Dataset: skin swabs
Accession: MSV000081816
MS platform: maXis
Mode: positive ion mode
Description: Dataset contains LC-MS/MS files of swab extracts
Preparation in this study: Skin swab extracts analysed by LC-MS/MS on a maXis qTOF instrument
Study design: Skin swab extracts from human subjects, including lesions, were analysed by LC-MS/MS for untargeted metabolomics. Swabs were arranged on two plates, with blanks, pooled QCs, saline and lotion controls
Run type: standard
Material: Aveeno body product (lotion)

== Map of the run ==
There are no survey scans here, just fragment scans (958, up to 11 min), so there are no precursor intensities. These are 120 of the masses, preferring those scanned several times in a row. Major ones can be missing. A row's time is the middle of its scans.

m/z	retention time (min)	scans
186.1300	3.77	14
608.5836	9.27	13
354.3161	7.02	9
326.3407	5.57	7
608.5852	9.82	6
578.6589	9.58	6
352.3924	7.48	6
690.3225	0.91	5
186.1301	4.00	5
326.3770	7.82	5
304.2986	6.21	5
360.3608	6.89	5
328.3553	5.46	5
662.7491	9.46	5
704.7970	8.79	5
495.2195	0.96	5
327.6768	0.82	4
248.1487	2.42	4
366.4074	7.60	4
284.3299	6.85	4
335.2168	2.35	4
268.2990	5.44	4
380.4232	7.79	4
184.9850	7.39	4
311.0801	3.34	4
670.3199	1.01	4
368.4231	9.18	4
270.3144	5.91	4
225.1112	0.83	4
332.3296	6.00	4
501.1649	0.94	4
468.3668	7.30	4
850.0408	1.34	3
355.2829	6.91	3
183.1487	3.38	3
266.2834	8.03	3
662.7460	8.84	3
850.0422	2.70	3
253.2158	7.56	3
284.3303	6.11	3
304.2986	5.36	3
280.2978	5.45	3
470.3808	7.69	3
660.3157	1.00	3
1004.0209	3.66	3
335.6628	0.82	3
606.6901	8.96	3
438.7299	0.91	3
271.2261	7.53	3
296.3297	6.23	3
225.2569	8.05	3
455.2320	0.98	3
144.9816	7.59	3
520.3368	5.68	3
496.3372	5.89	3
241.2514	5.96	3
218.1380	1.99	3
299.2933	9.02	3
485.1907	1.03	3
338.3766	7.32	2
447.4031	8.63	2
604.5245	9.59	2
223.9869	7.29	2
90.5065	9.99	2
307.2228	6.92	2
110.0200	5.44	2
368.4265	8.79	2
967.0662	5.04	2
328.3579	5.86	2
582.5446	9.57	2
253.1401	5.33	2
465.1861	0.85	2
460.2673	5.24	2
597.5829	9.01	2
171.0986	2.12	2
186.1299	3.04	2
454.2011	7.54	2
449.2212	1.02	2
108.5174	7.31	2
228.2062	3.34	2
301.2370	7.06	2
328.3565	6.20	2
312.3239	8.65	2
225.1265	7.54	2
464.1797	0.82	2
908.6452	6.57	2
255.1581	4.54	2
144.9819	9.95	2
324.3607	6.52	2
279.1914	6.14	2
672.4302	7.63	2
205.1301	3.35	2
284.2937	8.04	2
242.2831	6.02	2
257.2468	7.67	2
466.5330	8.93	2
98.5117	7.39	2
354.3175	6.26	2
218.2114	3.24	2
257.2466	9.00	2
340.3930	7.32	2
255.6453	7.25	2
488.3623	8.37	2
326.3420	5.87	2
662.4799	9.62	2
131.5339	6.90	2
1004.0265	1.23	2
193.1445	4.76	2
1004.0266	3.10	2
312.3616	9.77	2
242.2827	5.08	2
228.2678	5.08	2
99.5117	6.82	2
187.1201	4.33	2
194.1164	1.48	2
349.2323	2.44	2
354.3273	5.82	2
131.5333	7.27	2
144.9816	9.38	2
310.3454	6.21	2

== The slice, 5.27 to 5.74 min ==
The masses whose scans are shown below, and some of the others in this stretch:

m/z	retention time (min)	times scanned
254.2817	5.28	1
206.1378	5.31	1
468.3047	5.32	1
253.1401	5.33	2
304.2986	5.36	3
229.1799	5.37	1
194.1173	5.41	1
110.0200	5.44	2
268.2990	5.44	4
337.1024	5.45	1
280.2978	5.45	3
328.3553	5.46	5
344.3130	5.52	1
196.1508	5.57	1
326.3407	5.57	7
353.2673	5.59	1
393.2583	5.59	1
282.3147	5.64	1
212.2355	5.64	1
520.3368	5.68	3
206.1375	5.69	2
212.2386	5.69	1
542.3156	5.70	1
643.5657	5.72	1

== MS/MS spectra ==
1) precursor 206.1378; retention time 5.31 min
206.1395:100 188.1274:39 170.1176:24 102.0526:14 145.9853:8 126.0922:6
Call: Ion C9H20NO4+, likely [M+H]+ of C9H19NO4; structure open. Estimated probability 0.96.
Peak assignments: 206.1395: precursor; 188.1274: C9H18NO3+ (loss of H2O); 170.1176: C9H16NO2+ (loss of 2 H2O); 126.0922: C7H12NO+

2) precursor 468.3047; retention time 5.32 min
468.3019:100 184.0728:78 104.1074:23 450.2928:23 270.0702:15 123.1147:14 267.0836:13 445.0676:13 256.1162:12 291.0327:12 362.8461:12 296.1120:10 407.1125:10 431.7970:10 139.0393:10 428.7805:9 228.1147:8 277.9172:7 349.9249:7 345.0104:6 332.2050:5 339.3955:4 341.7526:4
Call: Ion formula C22H47NO7P+; adduct and structure open. Estimated probability 0.95. Likely class: Glycerophospholipids.
Peak assignments: 450.2928: C22H45NO6P+ (loss of H2O); 270.0702: C8H17NO7P+ (loss of C14H30); 184.0728: C5H15NO4P+; 139.0393: C7H7O3+; 104.1074: C5H14NO+

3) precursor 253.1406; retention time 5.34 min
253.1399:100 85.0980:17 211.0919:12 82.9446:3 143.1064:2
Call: Ion formula probably C12H22NaO4+.

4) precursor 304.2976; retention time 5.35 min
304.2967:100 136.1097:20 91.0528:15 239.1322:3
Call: Ion formula probably C21H38N+. This scan alone may not settle the call.

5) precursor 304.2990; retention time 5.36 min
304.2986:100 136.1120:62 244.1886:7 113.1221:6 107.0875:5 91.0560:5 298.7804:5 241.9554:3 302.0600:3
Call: Ion formula probably C21H38N+. Estimated probability 0.77.
Peak assignments: 304.2986: precursor; 136.1120: C9H14N+ (loss of C12H24)

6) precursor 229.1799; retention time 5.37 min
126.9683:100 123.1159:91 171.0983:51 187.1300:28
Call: Ion formula probably C13H25O3+.

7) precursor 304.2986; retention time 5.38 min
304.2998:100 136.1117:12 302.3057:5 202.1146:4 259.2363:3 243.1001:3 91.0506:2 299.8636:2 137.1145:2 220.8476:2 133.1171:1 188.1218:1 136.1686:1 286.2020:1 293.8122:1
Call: Ion formula probably C21H38N+. This scan alone may not settle the call.

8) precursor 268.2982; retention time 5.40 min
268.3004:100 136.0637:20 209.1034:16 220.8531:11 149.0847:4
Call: Ion formula probably C18H38N+.

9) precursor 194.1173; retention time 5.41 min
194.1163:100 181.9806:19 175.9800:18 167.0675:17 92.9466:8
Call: Ion formula probably C11H16NO2+.

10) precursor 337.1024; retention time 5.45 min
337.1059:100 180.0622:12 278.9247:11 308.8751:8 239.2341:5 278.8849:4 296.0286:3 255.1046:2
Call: Ion formula C18H18NaO5+; adduct and structure open. This ion alone may not settle the call.

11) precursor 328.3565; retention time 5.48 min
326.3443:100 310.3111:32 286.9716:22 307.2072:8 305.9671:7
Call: Ion formula probably C21H46NO+.

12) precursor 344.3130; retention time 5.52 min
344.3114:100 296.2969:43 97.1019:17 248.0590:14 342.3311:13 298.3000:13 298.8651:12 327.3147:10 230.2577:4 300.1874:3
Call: Ion C20H42NO3+, likely [M+H]+ of C20H41NO3; structure open. This scan alone may not settle the call. Estimated probability 0.71.
Peak assignments: 344.3114: precursor; 296.2969: C19H38NO+ (loss of CH4O2); 97.1019: C7H13+

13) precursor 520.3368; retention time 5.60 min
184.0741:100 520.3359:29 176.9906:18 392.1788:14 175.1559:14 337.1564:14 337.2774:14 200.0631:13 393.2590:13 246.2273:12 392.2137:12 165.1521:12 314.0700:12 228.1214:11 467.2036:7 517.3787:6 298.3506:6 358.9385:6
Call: A weak lead: LPC 18:2, C26H50NO7P, [M+H]+. Estimated probability 0.67.
Peak assignments: 520.3359: precursor; 392.1788: C17H31NO7P+ (loss of C9H20); 228.1214: C11H18NO4+

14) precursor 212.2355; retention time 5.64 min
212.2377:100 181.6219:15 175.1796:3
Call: Ion formula probably C14H30N+. Possibly formed in the source.

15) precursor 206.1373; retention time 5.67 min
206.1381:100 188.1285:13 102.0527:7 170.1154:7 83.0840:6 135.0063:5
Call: [M+H]+ of C9H19NO4; a weak lead is Dexpanthenol, CC(C)(CO)C(O)C(=O)NCCCO or something close to it. Estimated probability 0.53.
Peak assignments: 206.1381: precursor; 188.1285: C9H18NO3+ (loss of H2O); 170.1154: C9H16NO2+ (loss of 2 H2O); 83.0840: C6H11+ (loss of C3H9NO4)
Possible structures for C9H19NO4 [M+H]+ (probability): Dexpanthenol, CC(C)(CO)C(O)C(=O)NCCCO (49%); 2-propylazepane-3,4,5,6-tetrol, CCCC1NCC(O)C(O)C(O)C1O (6%); 2-(hydroxymethyl)-6-propylpiperidine-3,4,5-triol, CCCC1NC(CO)C(O)C(O)C1O (4%); none of these (41%)

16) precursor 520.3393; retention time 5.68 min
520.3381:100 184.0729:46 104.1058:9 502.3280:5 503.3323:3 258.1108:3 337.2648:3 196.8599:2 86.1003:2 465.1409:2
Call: Level 3: LPC 18:2 | C26H50NO7P | [M+H]+.
Peak assignments: 520.3381: precursor; 502.3280: C26H49NO6P+ (loss of H2O); 184.0729: C5H15NO4P+; 104.1058: C5H14NO+

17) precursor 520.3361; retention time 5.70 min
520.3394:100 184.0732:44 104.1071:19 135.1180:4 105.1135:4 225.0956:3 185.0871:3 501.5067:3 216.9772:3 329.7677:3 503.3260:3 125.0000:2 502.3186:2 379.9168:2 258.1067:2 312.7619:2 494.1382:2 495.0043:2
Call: A weak lead: LPC 18:2, C26H50NO7P, [M+H]+. Estimated probability 0.63.
Peak assignments: 520.3394: precursor; 184.0732: C5H15NO4P+; 135.1180: C10H15+; 125.0000: C2H6O4P+; 104.1071: C5H14NO+

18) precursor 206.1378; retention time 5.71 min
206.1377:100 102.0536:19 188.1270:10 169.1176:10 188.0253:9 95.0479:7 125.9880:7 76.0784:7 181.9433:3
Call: [M+H]+ of C9H19NO4; best candidate, uncertain: Dexpanthenol, CC(C)(CO)C(O)C(=O)NCCCO. Estimated probability 0.61.
Peak assignments: 206.1377: precursor; 188.1270: C9H18NO3+ (loss of H2O); 102.0536: C4H8NO2+ (loss of C5H12O2); 95.0479: C6H7O+
Possible structures for C9H19NO4 [M+H]+ (probability): Dexpanthenol, CC(C)(CO)C(O)C(=O)NCCCO (61%); none of these (39%)

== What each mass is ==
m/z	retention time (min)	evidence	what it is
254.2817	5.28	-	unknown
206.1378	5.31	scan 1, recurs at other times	probably C9H19NO4 [M+H]+ (perhaps background, or a peak's tail)
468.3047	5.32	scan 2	C22H47NO7P+
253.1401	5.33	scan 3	tentatively C12H22NaO4+
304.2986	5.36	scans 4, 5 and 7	tentatively C21H38N+
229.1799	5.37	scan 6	tentatively C13H25O3+
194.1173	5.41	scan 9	tentatively C11H16NO2+
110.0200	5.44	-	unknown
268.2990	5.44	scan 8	tentatively C18H38N+
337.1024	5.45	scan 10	probably C18H18NaO5+
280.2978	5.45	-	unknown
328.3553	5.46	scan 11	tentatively C21H46NO+
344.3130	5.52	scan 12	probably C20H41NO3 [M+H]+
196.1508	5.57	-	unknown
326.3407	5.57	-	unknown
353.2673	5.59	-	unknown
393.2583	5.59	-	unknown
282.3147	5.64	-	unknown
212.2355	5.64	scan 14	tentatively C14H30N+
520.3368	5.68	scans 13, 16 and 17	LPC 18:2, C26H50NO7P [M+H]+
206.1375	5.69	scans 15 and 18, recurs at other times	tentatively Dexpanthenol or an isomer, C9H19NO4 [M+H]+ (perhaps background, or a peak's tail)
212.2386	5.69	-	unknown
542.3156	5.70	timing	probably [M+Na]+ of the molecule that gives 520.3368 (LPC 18:2)
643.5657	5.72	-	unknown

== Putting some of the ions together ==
- At 5.68 min, 2 masses probably come from one molecule, LPC 18:2 (C26H50NO7P): 520.3368 [M+H]+ and 542.3156 [M+Na]+.